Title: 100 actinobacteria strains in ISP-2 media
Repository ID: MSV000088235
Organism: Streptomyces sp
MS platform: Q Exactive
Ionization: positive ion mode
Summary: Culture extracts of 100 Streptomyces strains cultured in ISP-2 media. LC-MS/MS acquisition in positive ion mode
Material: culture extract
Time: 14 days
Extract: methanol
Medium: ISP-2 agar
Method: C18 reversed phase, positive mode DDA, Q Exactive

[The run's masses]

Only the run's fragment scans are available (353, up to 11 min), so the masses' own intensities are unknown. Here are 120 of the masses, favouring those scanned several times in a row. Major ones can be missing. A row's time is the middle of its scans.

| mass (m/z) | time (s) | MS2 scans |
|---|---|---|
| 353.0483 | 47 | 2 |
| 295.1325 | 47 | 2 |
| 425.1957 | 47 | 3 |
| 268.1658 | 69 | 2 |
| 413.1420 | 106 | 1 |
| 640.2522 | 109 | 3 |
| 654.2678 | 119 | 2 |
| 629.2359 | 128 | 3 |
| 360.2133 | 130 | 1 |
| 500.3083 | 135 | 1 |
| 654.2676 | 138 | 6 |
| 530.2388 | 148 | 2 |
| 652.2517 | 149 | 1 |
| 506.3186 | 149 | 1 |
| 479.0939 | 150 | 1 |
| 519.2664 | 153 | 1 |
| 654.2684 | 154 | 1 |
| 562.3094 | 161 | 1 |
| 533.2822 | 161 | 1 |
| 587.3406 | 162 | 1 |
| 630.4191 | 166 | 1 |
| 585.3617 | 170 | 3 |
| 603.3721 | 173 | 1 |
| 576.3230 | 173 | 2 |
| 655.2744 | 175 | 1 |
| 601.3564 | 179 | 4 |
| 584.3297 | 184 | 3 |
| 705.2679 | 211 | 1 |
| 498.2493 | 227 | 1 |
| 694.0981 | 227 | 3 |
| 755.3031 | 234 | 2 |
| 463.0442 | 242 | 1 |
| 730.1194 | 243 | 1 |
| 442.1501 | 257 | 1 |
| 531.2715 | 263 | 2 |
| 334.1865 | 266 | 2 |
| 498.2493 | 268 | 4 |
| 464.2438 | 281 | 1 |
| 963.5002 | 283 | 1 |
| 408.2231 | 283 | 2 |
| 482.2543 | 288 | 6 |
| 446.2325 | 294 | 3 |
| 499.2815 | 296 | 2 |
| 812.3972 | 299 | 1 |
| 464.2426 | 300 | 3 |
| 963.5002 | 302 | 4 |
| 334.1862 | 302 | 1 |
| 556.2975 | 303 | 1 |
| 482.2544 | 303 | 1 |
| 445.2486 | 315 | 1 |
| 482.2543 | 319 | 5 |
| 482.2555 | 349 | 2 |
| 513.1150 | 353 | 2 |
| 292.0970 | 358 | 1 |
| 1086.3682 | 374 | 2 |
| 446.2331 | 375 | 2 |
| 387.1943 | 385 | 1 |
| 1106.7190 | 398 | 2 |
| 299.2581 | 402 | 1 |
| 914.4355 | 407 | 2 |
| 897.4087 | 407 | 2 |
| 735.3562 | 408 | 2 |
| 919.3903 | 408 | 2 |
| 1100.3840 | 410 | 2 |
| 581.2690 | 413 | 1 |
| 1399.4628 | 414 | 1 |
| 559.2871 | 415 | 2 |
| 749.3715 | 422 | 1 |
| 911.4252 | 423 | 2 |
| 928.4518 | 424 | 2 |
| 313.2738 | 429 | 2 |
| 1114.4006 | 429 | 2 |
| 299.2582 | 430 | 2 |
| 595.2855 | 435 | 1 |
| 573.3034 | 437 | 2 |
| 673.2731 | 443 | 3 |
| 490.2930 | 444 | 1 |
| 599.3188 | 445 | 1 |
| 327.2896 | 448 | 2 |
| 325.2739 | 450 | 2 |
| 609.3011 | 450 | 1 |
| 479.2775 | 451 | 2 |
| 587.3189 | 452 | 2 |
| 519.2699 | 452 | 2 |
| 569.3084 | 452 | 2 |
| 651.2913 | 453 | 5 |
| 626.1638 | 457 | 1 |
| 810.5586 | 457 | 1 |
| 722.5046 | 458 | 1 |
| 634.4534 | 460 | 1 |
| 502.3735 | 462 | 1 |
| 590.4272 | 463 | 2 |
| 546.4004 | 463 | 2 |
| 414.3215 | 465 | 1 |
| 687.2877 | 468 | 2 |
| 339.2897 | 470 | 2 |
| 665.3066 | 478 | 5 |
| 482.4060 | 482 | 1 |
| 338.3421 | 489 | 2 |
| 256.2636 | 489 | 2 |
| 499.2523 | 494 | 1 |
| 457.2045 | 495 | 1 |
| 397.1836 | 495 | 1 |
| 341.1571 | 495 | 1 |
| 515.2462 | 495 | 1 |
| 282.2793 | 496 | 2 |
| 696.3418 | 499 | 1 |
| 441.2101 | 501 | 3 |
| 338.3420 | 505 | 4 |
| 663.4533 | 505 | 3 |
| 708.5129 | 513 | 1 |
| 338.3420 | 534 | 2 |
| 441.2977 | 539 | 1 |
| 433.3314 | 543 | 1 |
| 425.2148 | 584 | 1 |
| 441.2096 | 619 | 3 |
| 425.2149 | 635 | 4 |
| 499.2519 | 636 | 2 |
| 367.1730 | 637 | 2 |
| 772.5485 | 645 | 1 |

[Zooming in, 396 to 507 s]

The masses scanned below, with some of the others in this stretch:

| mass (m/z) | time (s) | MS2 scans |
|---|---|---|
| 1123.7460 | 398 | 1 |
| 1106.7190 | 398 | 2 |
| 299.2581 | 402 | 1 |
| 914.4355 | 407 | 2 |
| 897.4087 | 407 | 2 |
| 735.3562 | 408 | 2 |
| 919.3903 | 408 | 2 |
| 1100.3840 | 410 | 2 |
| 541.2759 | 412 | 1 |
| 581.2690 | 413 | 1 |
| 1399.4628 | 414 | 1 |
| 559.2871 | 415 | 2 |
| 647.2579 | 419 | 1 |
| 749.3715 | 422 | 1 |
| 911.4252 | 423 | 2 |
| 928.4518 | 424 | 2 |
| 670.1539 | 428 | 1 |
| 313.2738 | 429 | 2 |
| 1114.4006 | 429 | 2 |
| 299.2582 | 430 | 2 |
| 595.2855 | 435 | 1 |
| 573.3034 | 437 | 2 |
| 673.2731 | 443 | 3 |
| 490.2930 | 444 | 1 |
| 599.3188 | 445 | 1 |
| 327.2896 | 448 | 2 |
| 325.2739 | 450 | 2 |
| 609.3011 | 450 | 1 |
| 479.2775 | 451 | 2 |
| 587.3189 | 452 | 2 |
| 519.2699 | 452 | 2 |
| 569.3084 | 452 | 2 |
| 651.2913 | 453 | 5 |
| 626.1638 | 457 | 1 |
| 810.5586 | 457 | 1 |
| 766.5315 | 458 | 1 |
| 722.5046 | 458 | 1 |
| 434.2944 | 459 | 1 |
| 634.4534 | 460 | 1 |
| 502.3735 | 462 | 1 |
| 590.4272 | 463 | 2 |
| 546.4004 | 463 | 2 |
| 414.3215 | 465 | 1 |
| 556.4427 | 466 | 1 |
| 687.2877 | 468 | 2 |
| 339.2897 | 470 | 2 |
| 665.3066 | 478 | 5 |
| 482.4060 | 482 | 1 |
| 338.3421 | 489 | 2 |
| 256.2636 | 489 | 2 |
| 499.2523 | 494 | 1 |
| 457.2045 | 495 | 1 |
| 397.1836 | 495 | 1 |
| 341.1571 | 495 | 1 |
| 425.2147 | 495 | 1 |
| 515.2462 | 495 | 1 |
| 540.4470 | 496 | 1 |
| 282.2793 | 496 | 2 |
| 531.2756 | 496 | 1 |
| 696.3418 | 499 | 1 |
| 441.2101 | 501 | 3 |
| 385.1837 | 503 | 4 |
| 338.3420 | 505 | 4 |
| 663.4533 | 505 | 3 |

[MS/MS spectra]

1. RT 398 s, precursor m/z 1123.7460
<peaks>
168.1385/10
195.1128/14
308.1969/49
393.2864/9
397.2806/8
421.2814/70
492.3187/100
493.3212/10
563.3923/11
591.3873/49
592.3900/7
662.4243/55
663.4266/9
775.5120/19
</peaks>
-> By mass alone: 168.1385 C10H18NO+.

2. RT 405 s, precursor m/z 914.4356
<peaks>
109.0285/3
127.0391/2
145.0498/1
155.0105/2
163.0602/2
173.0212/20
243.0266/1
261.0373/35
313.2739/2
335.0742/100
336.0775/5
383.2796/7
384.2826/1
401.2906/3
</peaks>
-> Ion formula probably C37H73NO22P+. Estimated probability 0.58.
Candidates for C37H69O22P [M+NH4]+, with the chance of each:
LPIM2(16:0/0:0), CCCCCCCCCCCCCCCC(=O)OCC(O)COP(=O)(O)OC1C(OC2OC(CO)C(O)C(O)C2O)C(O)C(O)C(O)C1OC1OC(CO)C(O)C(O)C1O (19%)
something else (81%)
Assigned peaks:
173.0212: C3H10O6P+
261.0373: C6H14O9P+
335.0742: C9H20O11P+
383.2796: C22H39O5+

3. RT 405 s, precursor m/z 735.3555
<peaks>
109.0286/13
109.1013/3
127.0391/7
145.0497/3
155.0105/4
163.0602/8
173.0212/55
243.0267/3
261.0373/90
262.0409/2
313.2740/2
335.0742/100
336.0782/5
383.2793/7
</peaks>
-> Tentatively LPIM1(16:0/0:0), CCCCCCCCCCCCCCCC(=O)OCC(O)COP(=O)(O)OC1C(O)C(O)C(O)C(O)C1OC1OC(CO)C(O)C(O)C1O or a related isomer (C31H59O17P, [M+H]+). Estimated probability 0.52.
Assigned peaks:
109.0286: C6H5O2+
127.0391: C6H7O3+
163.0602: C6H11O5+
173.0212: C3H10O6P+
261.0373: C6H14O9P+
335.0742: C9H20O11P+
383.2793: C22H39O5+

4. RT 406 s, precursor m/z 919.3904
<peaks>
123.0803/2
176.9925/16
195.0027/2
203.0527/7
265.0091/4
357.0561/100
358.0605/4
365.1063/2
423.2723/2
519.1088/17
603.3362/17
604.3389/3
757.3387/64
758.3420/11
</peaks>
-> Ion formula probably C37H69NaO22P+. Estimated probability 0.69. Class: Glycerophospholipids.
Candidates for C37H69O22P [M+Na]+, with the chance of each:
LPIM2(16:0/0:0), CCCCCCCCCCCCCCCC(=O)OCC(O)COP(=O)(O)OC1C(OC2OC(CO)C(O)C(O)C2O)C(O)C(O)C(O)C1OC1OC(CO)C(O)C(O)C1O (25%)
something else (75%)
Assigned peaks:
176.9925: C3H7NaO5P+
203.0527: C6H12NaO6+
757.3387: C31H59NaO17P+ (loss of C6H10O5)

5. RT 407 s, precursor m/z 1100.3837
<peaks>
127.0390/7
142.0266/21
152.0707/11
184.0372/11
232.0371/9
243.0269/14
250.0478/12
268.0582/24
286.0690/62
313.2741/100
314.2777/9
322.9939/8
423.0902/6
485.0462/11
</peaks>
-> By mass alone: 152.0707 C8H10NO2+, 127.0390 C6H7O3+.

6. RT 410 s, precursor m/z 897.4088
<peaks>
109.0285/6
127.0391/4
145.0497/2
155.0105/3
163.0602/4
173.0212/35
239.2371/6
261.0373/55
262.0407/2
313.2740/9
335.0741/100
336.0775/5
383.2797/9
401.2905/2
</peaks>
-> Ion formula probably C37H70O22P+. Estimated probability 0.61.
Candidates for C37H69O22P [M+H]+, with the chance of each:
LPIM2(16:0/0:0), CCCCCCCCCCCCCCCC(=O)OCC(O)COP(=O)(O)OC1C(OC2OC(CO)C(O)C(O)C2O)C(O)C(O)C(O)C1OC1OC(CO)C(O)C(O)C1O (37%)
something else (63%)
Assigned peaks:
109.0285: C6H5O2+
127.0391: C6H7O3+
163.0602: C6H11O5+
173.0212: C3H10O6P+
239.2371: C16H31O+
261.0373: C6H14O9P+
313.2740: C19H37O3+
335.0741: C9H20O11P+
383.2797: C22H39O5+

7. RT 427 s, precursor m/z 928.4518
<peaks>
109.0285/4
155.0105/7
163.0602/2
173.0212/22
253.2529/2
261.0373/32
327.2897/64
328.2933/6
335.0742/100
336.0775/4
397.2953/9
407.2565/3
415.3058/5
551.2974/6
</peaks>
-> Ion formula probably C38H75NO22P+. Estimated probability 0.68.
Candidates for C38H71O22P [M+NH4]+, with the chance of each:
LPIM2(17:0/0:0), CCCCCCCCCCCCCCCCC(=O)OCC(O)COP(=O)(O)OC1C(OC2OC(CO)C(O)C(O)C2O)C(O)C(O)C(O)C1OC1OC(CO)C(O)C(O)C1O (48%)
something else (52%)
Assigned peaks:
155.0105: C3H8O5P+
173.0212: C3H10O6P+
261.0373: C6H14O9P+
327.2897: C20H39O3+
335.0742: C9H20O11P+
397.2953: C23H41O5+
415.3058: C23H43O6+
551.2974: C26H48O10P+

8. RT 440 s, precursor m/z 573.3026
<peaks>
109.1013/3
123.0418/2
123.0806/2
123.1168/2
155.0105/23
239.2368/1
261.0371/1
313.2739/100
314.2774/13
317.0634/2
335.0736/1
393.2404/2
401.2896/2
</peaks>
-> Probably LPI 16:0, C25H49O12P, as [M+H]+. Estimated probability 0.89.
Assigned peaks:
155.0105: C3H8O5P+
313.2739: C19H37O3+

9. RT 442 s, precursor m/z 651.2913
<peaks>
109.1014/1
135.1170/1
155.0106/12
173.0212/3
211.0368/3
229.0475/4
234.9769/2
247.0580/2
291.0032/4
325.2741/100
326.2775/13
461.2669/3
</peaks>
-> Ion formula probably C26H53O14P2+. Estimated probability 0.62.
Candidates for C26H52O14P2 [M+H]+, with the chance of each:
CCCCCCCC=CCCCCCCCC(=O)OCC(O)COP(=O)(O)OCC(O)COP(=O)(O)OCC(O)CO (in silico) (15%)
something else (85%)
Assigned peaks:
155.0106: C3H8O5P+
325.2741: C20H37O3+

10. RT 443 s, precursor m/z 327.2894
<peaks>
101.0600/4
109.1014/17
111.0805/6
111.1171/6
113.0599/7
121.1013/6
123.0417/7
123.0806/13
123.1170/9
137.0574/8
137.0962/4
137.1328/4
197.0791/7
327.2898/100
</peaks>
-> Ion formula probably C20H39O3+. Estimated probability 0.59.
Assigned peaks:
101.0600: C5H9O2+
109.1014: C8H13+
111.0805: C7H11O+
111.1171: C8H15+
113.0599: C6H9O2+
121.1013: C9H13+
123.0806: C8H11O+
123.1170: C9H15+
137.0962: C9H13O+
137.1328: C10H17+ (loss of C10H22O3)
327.2898: C20H39O3+ precursor

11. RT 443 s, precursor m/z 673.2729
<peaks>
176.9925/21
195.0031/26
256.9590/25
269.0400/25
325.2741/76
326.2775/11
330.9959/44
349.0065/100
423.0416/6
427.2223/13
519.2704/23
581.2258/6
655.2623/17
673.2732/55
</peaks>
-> Ion formula probably C26H52NaO14P2+. Estimated probability 0.65.
Assigned peaks:
176.9925: C3H7NaO5P+
195.0031: C3H9NaO6P+
256.9590: C3H8NaO8P2+
325.2741: C20H37O3+
423.0416: C9H22NaO13P2+
427.2223: C20H37NaO6P+
655.2623: C26H50NaO13P2+ (loss of H2O)
673.2732: C26H52NaO14P2+ precursor

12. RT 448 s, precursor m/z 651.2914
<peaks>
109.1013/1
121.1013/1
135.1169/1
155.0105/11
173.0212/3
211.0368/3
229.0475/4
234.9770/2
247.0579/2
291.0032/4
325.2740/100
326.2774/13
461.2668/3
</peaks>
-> Ion formula probably C26H53O14P2+. Estimated probability 0.62.
Candidates for C26H52O14P2 [M+H]+, with the chance of each:
CCCCCCCC=CCCCCCCCC(=O)OCC(O)COP(=O)(O)OCC(O)COP(=O)(O)OCC(O)CO (in silico) (15%)
something else (85%)
Assigned peaks:
155.0105: C3H8O5P+
325.2740: C20H37O3+

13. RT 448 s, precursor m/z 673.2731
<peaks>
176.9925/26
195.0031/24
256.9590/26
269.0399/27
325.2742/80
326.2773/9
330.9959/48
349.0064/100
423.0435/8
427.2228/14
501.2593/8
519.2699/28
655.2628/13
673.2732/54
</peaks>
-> Ion formula probably C26H52NaO14P2+. Estimated probability 0.65.
Assigned peaks:
176.9925: C3H7NaO5P+
195.0031: C3H9NaO6P+
256.9590: C3H8NaO8P2+
325.2742: C20H37O3+
427.2228: C20H37NaO6P+
655.2628: C26H50NaO13P2+ (loss of H2O)
673.2732: C26H52NaO14P2+ precursor

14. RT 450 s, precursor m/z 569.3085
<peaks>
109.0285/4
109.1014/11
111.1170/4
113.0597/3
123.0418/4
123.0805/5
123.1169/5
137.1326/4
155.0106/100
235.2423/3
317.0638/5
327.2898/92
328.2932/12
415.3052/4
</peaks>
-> Tentatively the lipid LPI 17:0 (C26H51O12P, [M+H-H2O]+). Estimated probability 0.61.
Assigned peaks:
109.1014: C8H13+
111.1170: C8H15+
123.0805: C8H11O+
123.1169: C9H15+
137.1326: C10H17+
155.0106: C3H8O5P+
317.0638: C9H18O10P+
327.2898: C20H39O3+

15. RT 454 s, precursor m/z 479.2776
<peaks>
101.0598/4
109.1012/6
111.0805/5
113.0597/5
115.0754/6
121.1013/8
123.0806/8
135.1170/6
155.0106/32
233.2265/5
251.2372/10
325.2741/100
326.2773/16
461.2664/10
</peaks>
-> Tentatively the lipid LPG 17:1 (C23H45O9P, [M+H-H2O]+). Estimated probability 0.56.
Assigned peaks:
101.0598: C5H9O2+
109.1012: C8H13+
111.0805: C7H11O+
113.0597: C6H9O2+
115.0754: C6H11O2+
121.1013: C9H13+
123.0806: C8H11O+
135.1170: C10H15+
155.0106: C3H8O5P+
233.2265: C17H29+
251.2372: C17H31O+
325.2741: C20H37O3+ (loss of C3H7O5P)
461.2664: C23H42O7P+ (loss of H2O)

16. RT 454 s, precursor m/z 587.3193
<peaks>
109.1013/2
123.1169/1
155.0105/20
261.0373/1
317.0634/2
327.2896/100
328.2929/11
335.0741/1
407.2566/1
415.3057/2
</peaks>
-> Elutes with scan 14, and together they fit one molecule, C26H51O12P, as [M+H-H2O]+ there and [M+H]+ here. Tentatively the lipid LPI 17:0 (C26H51O12P, [M+H]+). Estimated probability 0.60.
Assigned peaks:
155.0105: C3H8O5P+
327.2896: C20H39O3+

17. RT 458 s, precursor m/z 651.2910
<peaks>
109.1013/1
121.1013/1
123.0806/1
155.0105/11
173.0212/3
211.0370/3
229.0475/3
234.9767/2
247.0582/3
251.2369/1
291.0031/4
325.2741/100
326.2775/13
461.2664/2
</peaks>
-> Ion formula probably C26H53O14P2+. Estimated probability 0.62.
Candidates for C26H52O14P2 [M+H]+, with the chance of each:
CCCCCCCC=CCCCCCCCC(=O)OCC(O)COP(=O)(O)OCC(O)COP(=O)(O)OCC(O)CO (in silico) (15%)
something else (85%)
Assigned peaks:
155.0105: C3H8O5P+
325.2741: C20H37O3+

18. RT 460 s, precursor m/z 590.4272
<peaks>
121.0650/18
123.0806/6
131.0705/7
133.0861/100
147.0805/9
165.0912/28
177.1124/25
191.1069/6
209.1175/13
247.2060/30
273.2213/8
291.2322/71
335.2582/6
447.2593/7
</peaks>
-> Tentatively CCCCCCCCCc1ccc(OCCOCCOCCOCCOCCOCCOCCOCCO)cc1 or a related isomer (C31H56O9, [M+NH4]+). Estimated probability 0.52.
Candidates for C31H56O9 [M+NH4]+, with the chance of each:
CCCCCCCCCc1ccc(OCCOCCOCCOCCOCCOCCOCCOCCO)cc1 (32%)
CCCCCCC(C)(C)c1ccc(OCCOCCOCCOCCOCCOCCOCCOCCO)cc1 (6%)
CCC(C)CCC(CC)c1ccc(OCCOCCOCCOCCOCCOCCOCCOCCO)cc1 (4%)
CCCCC(CCCC)c1ccc(OCCOCCOCCOCCOCCOCCOCCOCCO)cc1 (4%)
CCCCCC(C)(CC)c1ccc(OCCOCCOCCOCCOCCOCCOCCOCCO)cc1 (3%)
something else (51%)
Assigned peaks:
121.0650: C8H9O+
123.0806: C8H11O+
131.0705: C6H11O3+
147.0805: C10H11O+
165.0912: C10H13O2+
191.1069: C12H15O2+
209.1175: C12H17O3+
247.2060: C17H27O+
273.2213: C19H29O+
291.2322: C19H31O2+
447.2593: C22H39O9+ (loss of C9H21N)

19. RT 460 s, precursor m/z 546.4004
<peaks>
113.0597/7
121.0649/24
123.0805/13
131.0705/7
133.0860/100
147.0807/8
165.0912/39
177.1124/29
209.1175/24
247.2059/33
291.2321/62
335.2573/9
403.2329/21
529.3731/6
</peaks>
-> Tentatively CCCCCCCCCc1ccc(OCCOCCOCCOCCOCCOCCOCCO)cc1 or a related isomer (C29H52O8, [M+NH4]+). Estimated probability 0.51.
Candidates for C29H52O8 [M+NH4]+, with the chance of each:
CCCCCCCCCc1ccc(OCCOCCOCCOCCOCCOCCOCCO)cc1 (21%)
CCCCCCC(C)(C)c1ccc(OCCOCCOCCOCCOCCOCCOCCO)cc1 (17%)
something else (62%)
Assigned peaks:
113.0597: C6H9O2+
121.0649: C8H9O+
123.0805: C8H11O+
131.0705: C6H11O3+
147.0807: C10H11O+
165.0912: C10H13O2+
209.1175: C12H17O3+
247.2059: C17H27O+
291.2321: C19H31O2+
403.2329: C20H35O8+ (loss of C9H21N)
529.3731: C29H53O8+ (loss of NH3)

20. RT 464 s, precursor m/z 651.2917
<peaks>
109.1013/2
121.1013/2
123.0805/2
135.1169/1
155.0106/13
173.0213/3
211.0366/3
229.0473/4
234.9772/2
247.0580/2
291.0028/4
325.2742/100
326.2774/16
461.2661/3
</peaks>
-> Ion formula probably C26H53O14P2+. Estimated probability 0.62.
Candidates for C26H52O14P2 [M+H]+, with the chance of each:
CCCCCCCC=CCCCCCCCC(=O)OCC(O)COP(=O)(O)OCC(O)COP(=O)(O)OCC(O)CO (in silico) (15%)
something else (85%)
Assigned peaks:
155.0106: C3H8O5P+
291.0028: C6H13O9P2+
325.2742: C20H37O3+

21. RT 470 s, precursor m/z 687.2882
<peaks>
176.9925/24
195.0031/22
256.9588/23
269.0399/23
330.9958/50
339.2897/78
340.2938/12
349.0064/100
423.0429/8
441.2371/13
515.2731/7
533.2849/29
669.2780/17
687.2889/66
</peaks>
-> Losses from the precursor: H2O to 669.2780.

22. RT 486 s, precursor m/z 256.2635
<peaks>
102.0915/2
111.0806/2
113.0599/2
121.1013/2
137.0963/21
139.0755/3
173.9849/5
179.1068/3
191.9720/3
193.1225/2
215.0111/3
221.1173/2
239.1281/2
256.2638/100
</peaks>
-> Formula candidates: C16H34NO+ 0.14. By mass alone: 102.0915 C5H12NO+.

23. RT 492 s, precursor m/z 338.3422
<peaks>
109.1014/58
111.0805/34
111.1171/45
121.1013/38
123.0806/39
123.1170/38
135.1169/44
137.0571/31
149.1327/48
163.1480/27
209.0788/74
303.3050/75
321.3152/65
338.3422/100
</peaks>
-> Tentatively the lipid FA 22:1 amide (C22H43NO, [M+H]+). Estimated probability 0.58.
Assigned peaks:
109.1014: C8H13+
111.0805: C7H11O+
111.1171: C8H15+
121.1013: C9H13+
123.0806: C8H11O+
123.1170: C9H15+
135.1169: C10H15+
149.1327: C11H17+
163.1480: C12H19+
303.3050: C22H39+ (loss of H2O + NH3)
321.3152: C22H41O+ (loss of NH3)
338.3422: C22H44NO+ precursor

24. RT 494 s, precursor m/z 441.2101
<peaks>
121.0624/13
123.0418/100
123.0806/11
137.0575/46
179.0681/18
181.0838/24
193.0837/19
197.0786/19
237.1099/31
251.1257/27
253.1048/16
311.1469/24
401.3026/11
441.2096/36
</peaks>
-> Ion C20H34NaO9+, likely [M+Na]+ of C20H34O9; structure open. Estimated probability 0.86.
Assigned peaks:
121.0624: C6H10NaO+
123.0418: C5H8NaO2+
123.0806: C8H11O+
137.0575: C6H10NaO2+
179.0681: C8H12NaO3+
181.0838: C8H14NaO3+
193.0837: C9H14NaO3+
197.0786: C8H14NaO4+
237.1099: C11H18NaO4+
251.1257: C12H20NaO4+ (loss of C8H14O5)
253.1048: C11H18NaO5+ (loss of C9H16O4)
311.1469: C14H24NaO6+ (loss of C6H10O3)
441.2096: C20H34NaO9+ precursor

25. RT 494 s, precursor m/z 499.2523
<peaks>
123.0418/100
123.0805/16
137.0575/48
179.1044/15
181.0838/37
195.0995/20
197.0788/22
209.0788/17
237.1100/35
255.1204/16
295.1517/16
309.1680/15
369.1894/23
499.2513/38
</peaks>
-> Ion C23H40NaO10+, likely [M+Na]+ of C23H40O10; structure open. A better scan would help confirm this. Estimated probability 0.71.
Assigned peaks:
123.0418: C5H8NaO2+
123.0805: C8H11O+
137.0575: C6H10NaO2+
179.1044: C9H16NaO2+
181.0838: C8H14NaO3+
195.0995: C9H16NaO3+
197.0788: C8H14NaO4+
209.0788: C9H14NaO4+
237.1100: C11H18NaO4+
255.1204: C11H20NaO5+
295.1517: C14H24NaO5+
499.2513: C23H40NaO10+ precursor

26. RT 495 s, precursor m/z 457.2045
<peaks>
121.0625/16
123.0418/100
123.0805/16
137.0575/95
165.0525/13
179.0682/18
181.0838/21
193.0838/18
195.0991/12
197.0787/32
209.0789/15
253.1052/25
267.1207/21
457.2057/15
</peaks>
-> Ion C20H34NaO10+, likely [M+Na]+ of C20H34O10; structure open. Estimated probability 0.85.
Assigned peaks:
121.0625: C6H10NaO+
123.0418: C5H8NaO2+
123.0805: C8H11O+
137.0575: C6H10NaO2+
165.0525: C7H10NaO3+
179.0682: C8H12NaO3+
181.0838: C8H14NaO3+
193.0838: C9H14NaO3+
195.0991: C9H16NaO3+
197.0787: C8H14NaO4+
209.0789: C9H14NaO4+
253.1052: C11H18NaO5+
267.1207: C12H20NaO5+ (loss of C8H14O5)
457.2057: C20H34NaO10+ precursor

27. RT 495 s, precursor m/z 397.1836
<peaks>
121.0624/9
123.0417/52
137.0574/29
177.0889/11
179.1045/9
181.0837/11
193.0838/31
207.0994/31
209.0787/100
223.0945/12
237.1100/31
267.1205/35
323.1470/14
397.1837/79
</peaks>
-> Ion C18H30NaO8+, likely [M+Na]+ of C18H30O8; structure open. Estimated probability 0.90.
Assigned peaks:
121.0624: C6H10NaO+
123.0417: C5H8NaO2+
137.0574: C6H10NaO2+
177.0889: C9H14NaO2+
179.1045: C9H16NaO2+
181.0837: C8H14NaO3+
193.0838: C9H14NaO3+
207.0994: C10H16NaO3+ (loss of C8H14O5)
209.0787: C9H14NaO4+ (loss of C9H16O4)
223.0945: C10H16NaO4+ (loss of C8H14O4)
237.1100: C11H18NaO4+ (loss of C7H12O4)
267.1205: C12H20NaO5+ (loss of C6H10O3)
323.1470: C15H24NaO6+ (loss of C3H6O2)
397.1837: C18H30NaO8+ precursor

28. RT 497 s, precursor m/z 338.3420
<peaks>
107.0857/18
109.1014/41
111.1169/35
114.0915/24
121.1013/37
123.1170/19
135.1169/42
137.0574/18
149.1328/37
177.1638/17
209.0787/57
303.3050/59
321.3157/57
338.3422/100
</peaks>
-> Tentatively the lipid FA 22:1 amide (C22H43NO, [M+H]+). Estimated probability 0.59.
Assigned peaks:
107.0857: C8H11+
109.1014: C8H13+
111.1169: C8H15+
114.0915: C6H12NO+
121.1013: C9H13+
123.1170: C9H15+
135.1169: C10H15+
149.1328: C11H17+
177.1638: C13H21+
303.3050: C22H39+ (loss of H2O + NH3)
321.3157: C22H41O+ (loss of NH3)
338.3422: C22H44NO+ precursor

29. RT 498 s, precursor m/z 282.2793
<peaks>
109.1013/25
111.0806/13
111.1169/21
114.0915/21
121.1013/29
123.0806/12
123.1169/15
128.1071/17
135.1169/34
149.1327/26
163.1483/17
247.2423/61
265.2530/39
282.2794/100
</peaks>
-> Tentatively the lipid FA 18:1 amide (C18H35NO, [M+H]+). Estimated probability 0.52.
Assigned peaks:
109.1013: C8H13+ (loss of C10H23NO)
111.0806: C7H11O+ (loss of C11H25N)
111.1169: C8H15+ (loss of C10H21NO)
114.0915: C6H12NO+ (loss of C12H24)
121.1013: C9H13+
123.0806: C8H11O+
123.1169: C9H15+ (loss of C9H21NO)
128.1071: C7H14NO+ (loss of C11H22)
135.1169: C10H15+
149.1327: C11H17+
247.2423: C18H31+ (loss of H2O + NH3)
265.2530: C18H33O+ (loss of NH3)
282.2794: C18H36NO+ precursor

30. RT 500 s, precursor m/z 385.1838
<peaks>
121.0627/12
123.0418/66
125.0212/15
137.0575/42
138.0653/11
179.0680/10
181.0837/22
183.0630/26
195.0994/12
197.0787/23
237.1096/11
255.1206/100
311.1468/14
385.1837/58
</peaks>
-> Ion formula probably C17H30NaO8+. Estimated probability 0.60.
Assigned peaks:
121.0627: C6H10NaO+
123.0418: C5H8NaO2+
125.0212: C4H6NaO3+
137.0575: C6H10NaO2+
179.0680: C8H12NaO3+
181.0837: C8H14NaO3+
183.0630: C7H12NaO4+
195.0994: C9H16NaO3+ (loss of C8H14O5)
197.0787: C8H14NaO4+ (loss of C9H16O4)
237.1096: C11H18NaO4+ (loss of C6H12O4)
255.1206: C11H20NaO5+ (loss of C6H10O3)
311.1468: C14H24NaO6+ (loss of C3H6O2)
385.1837: C17H30NaO8+ precursor

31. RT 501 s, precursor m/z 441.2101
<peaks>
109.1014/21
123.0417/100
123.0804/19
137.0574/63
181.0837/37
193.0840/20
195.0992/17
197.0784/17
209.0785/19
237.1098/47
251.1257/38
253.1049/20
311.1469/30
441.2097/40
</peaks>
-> Ion C20H34NaO9+, likely [M+Na]+ of C20H34O9; structure open. Estimated probability 0.85.
Assigned peaks:
109.1014: C8H13+
123.0417: C5H8NaO2+
123.0804: C8H11O+
137.0574: C6H10NaO2+
181.0837: C8H14NaO3+
193.0840: C9H14NaO3+
195.0992: C9H16NaO3+
197.0784: C8H14NaO4+
209.0785: C9H14NaO4+
237.1098: C11H18NaO4+
251.1257: C12H20NaO4+ (loss of C8H14O5)
253.1049: C11H18NaO5+ (loss of C9H16O4)
311.1469: C14H24NaO6+ (loss of C6H10O3)
441.2097: C20H34NaO9+ precursor

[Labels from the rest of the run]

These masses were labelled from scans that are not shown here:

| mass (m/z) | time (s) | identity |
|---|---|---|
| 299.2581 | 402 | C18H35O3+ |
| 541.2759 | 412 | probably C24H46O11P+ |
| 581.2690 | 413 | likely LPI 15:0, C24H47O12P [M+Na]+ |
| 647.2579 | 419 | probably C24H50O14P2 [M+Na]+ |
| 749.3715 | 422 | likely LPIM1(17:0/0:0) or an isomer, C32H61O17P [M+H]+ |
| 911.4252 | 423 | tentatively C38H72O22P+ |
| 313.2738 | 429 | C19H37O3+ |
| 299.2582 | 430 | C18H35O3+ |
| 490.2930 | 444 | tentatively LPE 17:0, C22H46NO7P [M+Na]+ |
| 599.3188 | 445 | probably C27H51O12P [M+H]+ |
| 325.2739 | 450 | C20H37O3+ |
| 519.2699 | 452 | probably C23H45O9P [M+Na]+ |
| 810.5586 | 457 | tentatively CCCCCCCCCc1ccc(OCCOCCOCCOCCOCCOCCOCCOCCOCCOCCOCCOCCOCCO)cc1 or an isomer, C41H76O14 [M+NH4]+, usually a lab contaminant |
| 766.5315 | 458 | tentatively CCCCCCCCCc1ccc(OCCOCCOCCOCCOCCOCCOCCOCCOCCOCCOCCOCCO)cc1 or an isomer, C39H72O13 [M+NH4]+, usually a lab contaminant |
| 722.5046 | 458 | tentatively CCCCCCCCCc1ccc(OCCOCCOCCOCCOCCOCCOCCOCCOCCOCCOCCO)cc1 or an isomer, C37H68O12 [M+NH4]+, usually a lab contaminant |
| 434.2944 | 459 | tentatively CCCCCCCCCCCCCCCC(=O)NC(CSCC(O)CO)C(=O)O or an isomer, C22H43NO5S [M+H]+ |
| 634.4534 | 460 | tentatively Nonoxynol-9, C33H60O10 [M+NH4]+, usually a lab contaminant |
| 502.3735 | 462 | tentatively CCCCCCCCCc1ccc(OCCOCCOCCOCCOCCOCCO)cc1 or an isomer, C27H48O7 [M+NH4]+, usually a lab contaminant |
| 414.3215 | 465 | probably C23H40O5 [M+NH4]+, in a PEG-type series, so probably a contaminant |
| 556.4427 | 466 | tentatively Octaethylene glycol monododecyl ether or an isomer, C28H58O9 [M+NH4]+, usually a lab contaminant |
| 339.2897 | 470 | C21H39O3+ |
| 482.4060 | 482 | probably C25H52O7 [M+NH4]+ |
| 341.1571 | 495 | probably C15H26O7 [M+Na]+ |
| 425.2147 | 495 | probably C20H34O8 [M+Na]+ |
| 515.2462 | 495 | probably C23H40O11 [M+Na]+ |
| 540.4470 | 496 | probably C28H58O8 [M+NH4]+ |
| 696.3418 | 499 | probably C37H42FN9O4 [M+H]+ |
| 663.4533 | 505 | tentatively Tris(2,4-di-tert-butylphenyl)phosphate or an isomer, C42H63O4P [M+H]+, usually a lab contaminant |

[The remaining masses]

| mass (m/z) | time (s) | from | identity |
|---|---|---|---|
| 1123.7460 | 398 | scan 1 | unknown |
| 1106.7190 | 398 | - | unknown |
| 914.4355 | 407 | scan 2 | tentatively C37H73NO22P+ |
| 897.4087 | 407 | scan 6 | tentatively C37H70O22P+ |
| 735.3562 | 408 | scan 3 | tentatively LPIM1(16:0/0:0) or an isomer, C31H59O17P [M+H]+ |
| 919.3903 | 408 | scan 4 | tentatively C37H69NaO22P+ |
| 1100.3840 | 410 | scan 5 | unknown |
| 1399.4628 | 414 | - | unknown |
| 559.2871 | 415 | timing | probably [M+H]+ of the molecule that gives 581.2690 (likely LPI 15:0) |
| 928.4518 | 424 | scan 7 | tentatively C38H75NO22P+ |
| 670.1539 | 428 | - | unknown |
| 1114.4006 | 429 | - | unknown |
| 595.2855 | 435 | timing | probably [M+Na]+ of the molecule that gives 573.3034 (likely LPI 16:0) |
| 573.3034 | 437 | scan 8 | likely LPI 16:0, C25H49O12P [M+H]+ |
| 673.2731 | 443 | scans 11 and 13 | tentatively C26H52NaO14P2+ |
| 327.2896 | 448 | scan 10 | tentatively C20H39O3+ |
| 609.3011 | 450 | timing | probably [M+Na]+ of the molecule that gives 587.3189 (tentatively LPI 17:0) |
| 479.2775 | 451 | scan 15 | tentatively LPG 17:1, C23H45O9P [M+H-H2O]+ |
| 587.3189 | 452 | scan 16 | tentatively LPI 17:0, C26H51O12P [M+H]+ |
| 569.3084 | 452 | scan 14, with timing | probably [M+H-H2O]+ of the molecule that gives 587.3189 (tentatively LPI 17:0) |
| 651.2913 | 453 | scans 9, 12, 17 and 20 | tentatively C26H53O14P2+ |
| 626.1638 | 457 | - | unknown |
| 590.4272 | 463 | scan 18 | tentatively CCCCCCCCCc1ccc(OCCOCCOCCOCCOCCOCCOCCOCCO)cc1 or an isomer, C31H56O9 [M+NH4]+, usually a lab contaminant |
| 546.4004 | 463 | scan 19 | tentatively CCCCCCCCCc1ccc(OCCOCCOCCOCCOCCOCCOCCO)cc1 or an isomer, C29H52O8 [M+NH4]+, usually a lab contaminant |
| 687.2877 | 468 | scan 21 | unknown |
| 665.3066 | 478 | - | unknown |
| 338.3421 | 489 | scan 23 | tentatively FA 22:1 amide, C22H43NO [M+H]+, usually a lab contaminant |
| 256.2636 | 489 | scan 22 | unknown |
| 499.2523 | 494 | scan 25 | probably C23H40O10 [M+Na]+ |
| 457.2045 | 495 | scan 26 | probably C20H34O10 [M+Na]+ |
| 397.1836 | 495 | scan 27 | probably C18H30O8 [M+Na]+ |
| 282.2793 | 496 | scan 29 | tentatively FA 18:1 amide, C18H35NO [M+H]+, usually a lab contaminant |
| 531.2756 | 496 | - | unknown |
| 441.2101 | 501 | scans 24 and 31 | probably C20H34O9 [M+Na]+ |
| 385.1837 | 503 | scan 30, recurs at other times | tentatively C17H30NaO8+ (perhaps background, or a peak's tail) |
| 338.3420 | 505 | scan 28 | tentatively FA 22:1 amide, C22H43NO [M+H]+, usually a lab contaminant |

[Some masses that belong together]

- At 413 s, 2 masses probably come from one molecule, likely LPI 15:0 (C24H47O12P): 581.2690 [M+Na]+ and 559.2871 [M+H]+.
- At 437 s, 2 masses probably come from one molecule, likely LPI 16:0 (C25H49O12P): 573.3034 [M+H]+ and 595.2855 [M+Na]+.
- At 452 s, 3 masses probably come from one molecule, tentatively LPI 17:0 (C26H51O12P): 587.3189 [M+H]+, 609.3011 [M+Na]+ and 569.3084 [M+H-H2O]+.